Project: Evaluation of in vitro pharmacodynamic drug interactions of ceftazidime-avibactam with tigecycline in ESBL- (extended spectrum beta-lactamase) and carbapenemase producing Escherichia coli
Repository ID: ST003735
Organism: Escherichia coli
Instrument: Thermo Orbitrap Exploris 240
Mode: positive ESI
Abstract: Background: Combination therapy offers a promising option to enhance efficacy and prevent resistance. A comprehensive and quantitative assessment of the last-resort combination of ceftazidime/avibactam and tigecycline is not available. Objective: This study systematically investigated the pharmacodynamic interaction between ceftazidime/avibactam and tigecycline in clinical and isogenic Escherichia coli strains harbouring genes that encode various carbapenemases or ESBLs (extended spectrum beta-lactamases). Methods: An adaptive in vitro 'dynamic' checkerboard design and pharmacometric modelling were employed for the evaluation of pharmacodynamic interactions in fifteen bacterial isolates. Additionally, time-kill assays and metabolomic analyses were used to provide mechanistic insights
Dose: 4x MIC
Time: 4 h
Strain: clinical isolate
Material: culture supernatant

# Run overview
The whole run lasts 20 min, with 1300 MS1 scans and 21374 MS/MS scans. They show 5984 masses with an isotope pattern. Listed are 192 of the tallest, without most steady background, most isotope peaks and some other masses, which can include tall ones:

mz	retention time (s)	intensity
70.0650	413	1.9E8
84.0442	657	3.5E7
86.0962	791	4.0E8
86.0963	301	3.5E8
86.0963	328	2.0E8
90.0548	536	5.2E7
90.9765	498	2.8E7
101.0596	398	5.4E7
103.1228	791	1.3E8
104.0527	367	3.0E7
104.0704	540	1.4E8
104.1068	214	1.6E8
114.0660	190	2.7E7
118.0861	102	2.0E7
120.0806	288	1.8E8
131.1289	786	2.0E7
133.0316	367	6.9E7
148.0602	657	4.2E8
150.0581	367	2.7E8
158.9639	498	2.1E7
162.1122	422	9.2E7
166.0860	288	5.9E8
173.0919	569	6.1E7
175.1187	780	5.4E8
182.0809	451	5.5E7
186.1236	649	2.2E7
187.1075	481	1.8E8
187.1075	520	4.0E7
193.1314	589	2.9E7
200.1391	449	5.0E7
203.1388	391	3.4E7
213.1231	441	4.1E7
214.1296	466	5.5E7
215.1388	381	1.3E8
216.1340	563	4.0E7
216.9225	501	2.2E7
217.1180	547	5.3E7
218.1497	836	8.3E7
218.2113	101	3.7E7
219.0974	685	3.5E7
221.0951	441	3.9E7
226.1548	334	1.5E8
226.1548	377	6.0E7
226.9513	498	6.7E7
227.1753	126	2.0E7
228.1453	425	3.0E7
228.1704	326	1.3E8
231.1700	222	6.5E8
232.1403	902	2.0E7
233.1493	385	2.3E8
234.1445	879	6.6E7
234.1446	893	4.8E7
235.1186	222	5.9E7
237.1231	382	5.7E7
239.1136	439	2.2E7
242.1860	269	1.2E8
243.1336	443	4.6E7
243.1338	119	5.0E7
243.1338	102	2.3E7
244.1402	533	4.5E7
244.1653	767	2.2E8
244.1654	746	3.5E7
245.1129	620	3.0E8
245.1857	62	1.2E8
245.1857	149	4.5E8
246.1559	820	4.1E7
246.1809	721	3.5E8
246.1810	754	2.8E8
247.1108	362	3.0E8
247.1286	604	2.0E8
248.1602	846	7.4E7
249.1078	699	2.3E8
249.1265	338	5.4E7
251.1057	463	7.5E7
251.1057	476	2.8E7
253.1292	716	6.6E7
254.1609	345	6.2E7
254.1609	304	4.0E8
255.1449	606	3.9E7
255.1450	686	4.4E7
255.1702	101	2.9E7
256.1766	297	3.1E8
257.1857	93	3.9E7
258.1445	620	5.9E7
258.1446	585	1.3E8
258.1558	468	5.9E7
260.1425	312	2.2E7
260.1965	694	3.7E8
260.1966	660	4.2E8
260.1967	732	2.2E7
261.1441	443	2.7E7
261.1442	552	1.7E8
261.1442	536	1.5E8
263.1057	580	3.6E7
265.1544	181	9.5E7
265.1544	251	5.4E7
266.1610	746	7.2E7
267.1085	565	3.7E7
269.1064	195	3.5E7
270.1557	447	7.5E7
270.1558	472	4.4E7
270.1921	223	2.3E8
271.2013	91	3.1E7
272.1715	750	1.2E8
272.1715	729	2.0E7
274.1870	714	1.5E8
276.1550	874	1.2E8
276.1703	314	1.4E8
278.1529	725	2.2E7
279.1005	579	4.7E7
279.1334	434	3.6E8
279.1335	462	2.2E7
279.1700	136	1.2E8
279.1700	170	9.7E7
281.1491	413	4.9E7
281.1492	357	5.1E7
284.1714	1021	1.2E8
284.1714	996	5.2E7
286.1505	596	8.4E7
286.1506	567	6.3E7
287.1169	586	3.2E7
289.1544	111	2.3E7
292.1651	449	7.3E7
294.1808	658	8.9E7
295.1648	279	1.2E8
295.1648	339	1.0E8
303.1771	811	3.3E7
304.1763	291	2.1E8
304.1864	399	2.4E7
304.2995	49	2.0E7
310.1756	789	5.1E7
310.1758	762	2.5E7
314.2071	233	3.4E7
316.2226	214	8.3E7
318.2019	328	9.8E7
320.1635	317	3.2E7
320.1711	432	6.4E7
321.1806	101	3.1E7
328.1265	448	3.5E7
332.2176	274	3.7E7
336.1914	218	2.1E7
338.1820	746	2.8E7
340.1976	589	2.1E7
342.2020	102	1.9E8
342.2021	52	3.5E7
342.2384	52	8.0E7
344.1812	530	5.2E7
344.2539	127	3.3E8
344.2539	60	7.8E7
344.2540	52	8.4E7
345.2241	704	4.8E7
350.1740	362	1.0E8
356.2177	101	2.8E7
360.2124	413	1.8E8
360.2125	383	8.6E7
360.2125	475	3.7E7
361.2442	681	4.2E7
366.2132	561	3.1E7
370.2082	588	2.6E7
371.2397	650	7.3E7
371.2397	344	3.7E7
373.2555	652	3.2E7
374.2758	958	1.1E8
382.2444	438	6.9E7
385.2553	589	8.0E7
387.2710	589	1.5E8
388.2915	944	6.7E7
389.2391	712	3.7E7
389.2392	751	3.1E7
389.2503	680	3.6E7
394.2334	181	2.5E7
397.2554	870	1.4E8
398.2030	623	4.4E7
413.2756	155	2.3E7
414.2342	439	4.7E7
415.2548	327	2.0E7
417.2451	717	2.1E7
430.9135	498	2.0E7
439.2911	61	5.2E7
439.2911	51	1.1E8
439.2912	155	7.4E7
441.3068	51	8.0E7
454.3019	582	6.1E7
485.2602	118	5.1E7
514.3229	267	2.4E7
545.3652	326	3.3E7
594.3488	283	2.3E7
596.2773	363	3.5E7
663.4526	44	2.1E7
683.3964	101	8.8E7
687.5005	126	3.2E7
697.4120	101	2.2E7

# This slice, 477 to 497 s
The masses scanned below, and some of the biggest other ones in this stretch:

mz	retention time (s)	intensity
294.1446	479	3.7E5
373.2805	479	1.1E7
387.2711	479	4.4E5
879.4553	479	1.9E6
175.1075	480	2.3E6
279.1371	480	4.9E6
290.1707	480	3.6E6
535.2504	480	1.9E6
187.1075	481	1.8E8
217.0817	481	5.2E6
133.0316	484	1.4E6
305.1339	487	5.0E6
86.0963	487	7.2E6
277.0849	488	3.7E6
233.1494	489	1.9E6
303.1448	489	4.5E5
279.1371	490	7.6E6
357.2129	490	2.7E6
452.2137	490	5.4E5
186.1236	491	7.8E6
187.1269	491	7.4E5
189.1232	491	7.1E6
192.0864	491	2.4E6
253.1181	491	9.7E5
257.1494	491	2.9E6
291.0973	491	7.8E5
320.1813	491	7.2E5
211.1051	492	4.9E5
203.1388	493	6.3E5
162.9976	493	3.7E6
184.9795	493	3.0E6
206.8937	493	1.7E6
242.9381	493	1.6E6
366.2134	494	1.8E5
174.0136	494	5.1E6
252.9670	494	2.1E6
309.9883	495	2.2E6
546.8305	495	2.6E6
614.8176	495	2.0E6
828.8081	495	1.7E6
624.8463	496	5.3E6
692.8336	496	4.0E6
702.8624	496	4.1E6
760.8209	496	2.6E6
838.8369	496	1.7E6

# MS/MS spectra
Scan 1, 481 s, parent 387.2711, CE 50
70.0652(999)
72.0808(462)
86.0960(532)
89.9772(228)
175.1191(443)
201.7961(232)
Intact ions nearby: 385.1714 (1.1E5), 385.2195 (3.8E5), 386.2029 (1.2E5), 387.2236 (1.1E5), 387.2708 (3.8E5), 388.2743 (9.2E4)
C17H35N6O4+; most likely C17H34N6O4 as [M+H]+. No structure assigned. (p = 0.98).
Assigned peaks: m/z 70.0652 C4H8N+ | m/z 72.0808 C4H10N+ | m/z 86.0960 C5H12N+ | m/z 175.1191 C6H15N4O2+

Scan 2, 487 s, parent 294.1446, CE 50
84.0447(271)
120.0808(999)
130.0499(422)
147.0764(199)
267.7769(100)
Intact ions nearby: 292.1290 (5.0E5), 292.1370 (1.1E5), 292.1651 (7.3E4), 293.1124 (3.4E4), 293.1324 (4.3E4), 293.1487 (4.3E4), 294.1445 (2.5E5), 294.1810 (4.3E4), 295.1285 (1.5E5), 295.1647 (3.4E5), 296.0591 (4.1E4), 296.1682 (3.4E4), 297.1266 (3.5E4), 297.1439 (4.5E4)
C14H20N3O4+; most likely C14H19N3O4 as [M+H]+. No structure assigned. (p = 0.99). Likely class: Carboxylic acids and derivatives.
Chance of each structure for C14H19N3O4 [M+H]+: Phe-Gln, NC(=O)CCC(NC(=O)C(N)Cc1ccccc1)C(=O)O: 0.35 | not listed: 0.65
Assigned peaks: m/z 84.0447 C4H6NO+ | m/z 120.0808 C8H10N+ | m/z 130.0499 C5H8NO3+ | m/z 147.0764 C5H11N2O3+

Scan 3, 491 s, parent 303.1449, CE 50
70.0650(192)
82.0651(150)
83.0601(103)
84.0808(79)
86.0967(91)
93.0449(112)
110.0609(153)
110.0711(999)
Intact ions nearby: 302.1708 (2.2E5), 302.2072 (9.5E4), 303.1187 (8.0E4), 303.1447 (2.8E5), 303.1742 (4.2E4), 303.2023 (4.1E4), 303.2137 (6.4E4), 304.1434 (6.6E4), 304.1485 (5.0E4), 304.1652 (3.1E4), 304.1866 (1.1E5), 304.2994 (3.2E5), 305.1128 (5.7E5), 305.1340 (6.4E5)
C15H19N4O3+; most likely C15H18N4O3 as [M+H]+. No structure assigned. (p = 0.92). Likely class: Carboxylic acids and derivatives.
Chance of each structure for C15H18N4O3 [M+H]+: Histidinyl-Phenylalanine, NC(Cc1cnc[nH]1)C(=O)NC(Cc1ccccc1)C(=O)O: 0.11 | not listed: 0.89
Assigned peaks: m/z 70.0650 C4H8N+ | m/z 82.0651 C5H8N+ | m/z 83.0601 C4H7N2+ | m/z 84.0808 C5H10N+ | m/z 86.0967 C5H12N+ | m/z 93.0449 C5H5N2+ | m/z 110.0609 C6H8NO+ | m/z 110.0711 C5H8N3+

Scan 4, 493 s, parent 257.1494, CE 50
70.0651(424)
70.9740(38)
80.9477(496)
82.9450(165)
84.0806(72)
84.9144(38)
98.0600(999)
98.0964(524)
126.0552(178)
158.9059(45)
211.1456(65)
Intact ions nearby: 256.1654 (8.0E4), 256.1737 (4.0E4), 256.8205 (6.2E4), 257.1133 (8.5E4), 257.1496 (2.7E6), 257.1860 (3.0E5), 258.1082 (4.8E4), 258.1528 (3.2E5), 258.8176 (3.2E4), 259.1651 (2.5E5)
C12H21N2O4+; most likely C12H20N2O4 as [M+H]+. No structure assigned. (p = 0.71). Likely class: Carboxylic acids and derivatives. This scan alone may not settle the call.
Chance of each structure for C12H20N2O4 [M+H]+: CCC(C)C(NC(=O)CN1CCCC1=O)C(=O)O: 0.09 | CC(C)CC(NC(=O)C1CCCN1C=O)C(=O)O (in silico): 0.05 | CCC(C)C(NC(=O)C1CCCN1C=O)C(=O)O (in silico): 0.05 | CC(C)CC(NC(=O)CN1CCCC1=O)C(=O)O: 0.03 | not listed: 0.78
Assigned peaks: m/z 70.0651 C4H8N+ | m/z 84.0806 C5H10N+ | m/z 98.0600 C5H8NO+ | m/z 98.0964 C6H12N+ | m/z 126.0552 C6H8NO2+

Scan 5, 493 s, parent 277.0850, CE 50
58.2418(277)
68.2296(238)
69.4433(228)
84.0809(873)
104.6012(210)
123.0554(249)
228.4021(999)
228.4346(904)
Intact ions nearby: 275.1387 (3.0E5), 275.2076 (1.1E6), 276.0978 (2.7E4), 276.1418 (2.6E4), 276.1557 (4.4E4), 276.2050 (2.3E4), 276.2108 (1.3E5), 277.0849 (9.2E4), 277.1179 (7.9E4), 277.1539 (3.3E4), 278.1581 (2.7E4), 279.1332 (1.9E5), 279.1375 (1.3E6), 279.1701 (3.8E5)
Ion formula probably C10H17N2O5S+. This scan alone may not settle the call. Some main peaks are unassigned, so the spectrum may be mixed. The spectrum may be mixed.

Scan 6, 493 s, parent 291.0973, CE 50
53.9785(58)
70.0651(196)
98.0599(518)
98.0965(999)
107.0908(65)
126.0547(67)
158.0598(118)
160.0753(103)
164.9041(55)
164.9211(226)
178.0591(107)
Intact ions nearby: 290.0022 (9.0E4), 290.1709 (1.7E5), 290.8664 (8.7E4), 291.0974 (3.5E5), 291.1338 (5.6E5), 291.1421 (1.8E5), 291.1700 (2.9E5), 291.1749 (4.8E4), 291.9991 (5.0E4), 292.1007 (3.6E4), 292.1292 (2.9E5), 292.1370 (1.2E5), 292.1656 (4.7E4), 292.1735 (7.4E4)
Composition C14H15N2O5+; not identified further. This scan alone may not settle the call. The spectrum may be mixed.

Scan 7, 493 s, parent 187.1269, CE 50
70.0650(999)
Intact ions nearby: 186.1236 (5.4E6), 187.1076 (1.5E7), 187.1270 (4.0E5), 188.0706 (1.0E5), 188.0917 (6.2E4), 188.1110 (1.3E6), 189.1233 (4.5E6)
C8H16N3O2+; most likely C8H15N3O2 as [M+H]+. No structure assigned. The selected precursor is its M+1 isotope peak. (p = 0.79) The spectrum may be mixed.

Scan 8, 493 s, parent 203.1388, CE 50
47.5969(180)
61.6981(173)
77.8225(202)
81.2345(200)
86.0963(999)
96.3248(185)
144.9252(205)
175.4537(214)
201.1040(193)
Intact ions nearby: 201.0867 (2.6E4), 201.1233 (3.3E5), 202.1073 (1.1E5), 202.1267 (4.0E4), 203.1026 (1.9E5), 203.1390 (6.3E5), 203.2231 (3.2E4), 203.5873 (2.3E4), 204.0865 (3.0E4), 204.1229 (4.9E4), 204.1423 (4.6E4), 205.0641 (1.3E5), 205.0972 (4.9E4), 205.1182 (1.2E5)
Composition C9H19N2O3+; not identified further. Some main peaks are unassigned, so the spectrum may be mixed.

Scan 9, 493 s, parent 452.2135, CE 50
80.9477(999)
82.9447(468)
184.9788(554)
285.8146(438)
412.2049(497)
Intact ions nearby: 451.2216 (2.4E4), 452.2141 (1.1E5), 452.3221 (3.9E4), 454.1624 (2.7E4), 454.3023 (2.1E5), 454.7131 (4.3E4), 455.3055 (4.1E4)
Composition C20H30N5O7+; not identified further. This scan alone may not settle the call. Some main peaks are unassigned, so the spectrum may be mixed.

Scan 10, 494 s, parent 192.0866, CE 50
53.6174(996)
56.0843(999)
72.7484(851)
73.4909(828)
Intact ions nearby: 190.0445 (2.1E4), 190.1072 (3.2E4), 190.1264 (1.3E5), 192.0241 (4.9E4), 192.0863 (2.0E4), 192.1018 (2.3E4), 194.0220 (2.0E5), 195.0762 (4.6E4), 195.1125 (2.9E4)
Composition C7H14NO5+; not identified further. This scan alone may not settle the call. Some main peaks are unassigned, so the spectrum may be mixed. The spectrum may be mixed.

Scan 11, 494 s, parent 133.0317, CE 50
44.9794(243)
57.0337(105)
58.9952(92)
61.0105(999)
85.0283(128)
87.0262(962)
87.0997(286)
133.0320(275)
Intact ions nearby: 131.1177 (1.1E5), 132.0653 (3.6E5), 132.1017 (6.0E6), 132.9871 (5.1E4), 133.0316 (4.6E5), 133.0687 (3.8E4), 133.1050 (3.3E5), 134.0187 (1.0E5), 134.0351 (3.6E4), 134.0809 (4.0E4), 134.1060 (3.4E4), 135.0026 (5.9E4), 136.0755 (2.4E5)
Composition C5H9O2S+; not identified further. (p = 1.00).
Assigned peaks: m/z 44.9794 CHS+ (loss of C4H8O2) | m/z 57.0337 C3H5O+ (loss of C2H4OS) | m/z 58.9952 C2H3S+ (loss of C3H6O2) | m/z 61.0105 C2H5S+ (loss of C3H4O2) | m/z 85.0283 C4H5O2+ (loss of CH4S) | m/z 87.0262 C4H7S+ (loss of CH2O2) | m/z 133.0320 C5H9O2S+ (precursor)

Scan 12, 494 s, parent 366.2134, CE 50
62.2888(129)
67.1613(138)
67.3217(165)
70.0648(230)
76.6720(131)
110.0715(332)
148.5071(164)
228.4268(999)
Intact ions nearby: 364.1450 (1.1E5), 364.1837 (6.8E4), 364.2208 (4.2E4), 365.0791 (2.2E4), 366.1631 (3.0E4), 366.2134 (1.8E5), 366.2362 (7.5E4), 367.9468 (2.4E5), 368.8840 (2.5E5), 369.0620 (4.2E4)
Ion formula probably C17H28N5O4+. Some main peaks are unassigned, so the spectrum may be mixed.

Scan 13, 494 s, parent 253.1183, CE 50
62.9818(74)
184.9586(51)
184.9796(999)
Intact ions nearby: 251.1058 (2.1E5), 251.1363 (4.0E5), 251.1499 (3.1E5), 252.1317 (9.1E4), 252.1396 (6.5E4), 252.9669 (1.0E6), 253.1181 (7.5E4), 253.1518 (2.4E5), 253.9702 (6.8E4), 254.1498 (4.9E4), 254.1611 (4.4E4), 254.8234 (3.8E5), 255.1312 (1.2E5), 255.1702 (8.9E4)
Composition C12H17N2O4+; not identified further. This scan alone may not settle the call. Some main peaks are unassigned, so the spectrum may be mixed. The spectrum may be mixed.

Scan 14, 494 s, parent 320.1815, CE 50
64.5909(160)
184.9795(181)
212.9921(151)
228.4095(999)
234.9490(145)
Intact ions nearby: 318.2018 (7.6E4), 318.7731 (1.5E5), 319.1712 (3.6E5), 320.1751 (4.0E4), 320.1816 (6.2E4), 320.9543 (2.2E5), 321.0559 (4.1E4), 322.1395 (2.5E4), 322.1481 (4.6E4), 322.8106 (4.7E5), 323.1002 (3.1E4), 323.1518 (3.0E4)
Ion formula probably C13H26N3O6+. This scan alone may not settle the call. Some main peaks are unassigned, so the spectrum may be mixed.

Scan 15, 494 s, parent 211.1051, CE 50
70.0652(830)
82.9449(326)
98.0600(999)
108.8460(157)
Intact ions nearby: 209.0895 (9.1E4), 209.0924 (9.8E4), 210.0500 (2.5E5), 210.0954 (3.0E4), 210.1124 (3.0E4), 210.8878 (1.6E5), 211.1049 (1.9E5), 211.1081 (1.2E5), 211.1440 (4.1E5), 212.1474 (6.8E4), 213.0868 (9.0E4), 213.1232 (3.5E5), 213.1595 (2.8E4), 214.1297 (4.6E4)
C10H15N2O3+; most likely C10H14N2O3 as [M+H]+. No structure assigned. (p = 0.81) The spectrum may be mixed.
Assigned peaks: m/z 70.0652 C4H8N+ | m/z 98.0600 C5H8NO+

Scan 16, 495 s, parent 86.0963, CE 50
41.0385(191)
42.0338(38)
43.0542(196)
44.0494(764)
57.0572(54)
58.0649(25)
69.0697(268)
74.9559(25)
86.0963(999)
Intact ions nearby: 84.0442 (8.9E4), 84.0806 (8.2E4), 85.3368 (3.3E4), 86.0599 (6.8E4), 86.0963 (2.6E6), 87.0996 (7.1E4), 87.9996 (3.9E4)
Composition C5H12N+; not identified further. Possibly formed in the source. (p = 1.00).
Assigned peaks: m/z 41.0385 C3H5+ (loss of C2H7N) | m/z 42.0338 C2H4N+ (loss of C3H8) | m/z 43.0542 C3H7+ (loss of C2H5N) | m/z 44.0494 C2H6N+ (loss of C3H6) | m/z 69.0697 C5H9+ (loss of NH3) | m/z 86.0963 C5H12N+ (precursor)

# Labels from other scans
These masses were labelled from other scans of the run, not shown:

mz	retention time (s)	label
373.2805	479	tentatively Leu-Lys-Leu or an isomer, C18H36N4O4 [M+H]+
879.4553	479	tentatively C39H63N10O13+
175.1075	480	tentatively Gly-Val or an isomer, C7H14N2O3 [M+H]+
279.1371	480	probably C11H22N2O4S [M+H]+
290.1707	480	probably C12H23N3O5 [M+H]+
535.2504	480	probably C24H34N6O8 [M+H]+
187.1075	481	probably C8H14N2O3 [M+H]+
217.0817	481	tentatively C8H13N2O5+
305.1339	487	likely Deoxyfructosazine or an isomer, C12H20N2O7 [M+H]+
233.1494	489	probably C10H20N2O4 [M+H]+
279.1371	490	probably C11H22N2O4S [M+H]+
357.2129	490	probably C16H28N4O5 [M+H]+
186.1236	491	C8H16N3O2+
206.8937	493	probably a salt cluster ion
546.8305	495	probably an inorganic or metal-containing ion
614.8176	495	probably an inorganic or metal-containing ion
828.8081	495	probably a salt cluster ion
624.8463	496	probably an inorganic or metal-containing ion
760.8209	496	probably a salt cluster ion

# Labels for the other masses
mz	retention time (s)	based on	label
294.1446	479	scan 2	probably C14H19N3O4 [M+H]+
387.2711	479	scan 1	probably C17H34N6O4 [M+H]+
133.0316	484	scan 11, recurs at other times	C5H9O2S+ (perhaps background, or a peak's tail)
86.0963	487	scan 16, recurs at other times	C5H12N+ (perhaps background, or a peak's tail)
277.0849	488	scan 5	tentatively C10H17N2O5S+ (the spectrum may be mixed)
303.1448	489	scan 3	probably C15H18N4O3 [M+H]+
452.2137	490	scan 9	probably C20H30N5O7+ (the spectrum may be mixed)
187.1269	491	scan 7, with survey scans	probably an isotope peak of 186.1236
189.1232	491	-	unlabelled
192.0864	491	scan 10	probably C7H14NO5+ (the spectrum may be mixed)
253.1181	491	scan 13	probably C12H17N2O4+ (the spectrum may be mixed)
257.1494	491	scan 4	probably C12H20N2O4 [M+H]+
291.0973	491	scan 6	probably C14H15N2O5+ (the spectrum may be mixed)
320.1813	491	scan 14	tentatively C13H26N3O6+ (the spectrum may be mixed)
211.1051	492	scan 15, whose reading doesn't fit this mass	unlabelled
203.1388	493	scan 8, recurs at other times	probably C9H19N2O3+ (the spectrum may be mixed) (perhaps background, or a peak's tail)
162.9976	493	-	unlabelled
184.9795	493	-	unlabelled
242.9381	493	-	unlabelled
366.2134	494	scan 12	tentatively C17H28N5O4+ (the spectrum may be mixed)
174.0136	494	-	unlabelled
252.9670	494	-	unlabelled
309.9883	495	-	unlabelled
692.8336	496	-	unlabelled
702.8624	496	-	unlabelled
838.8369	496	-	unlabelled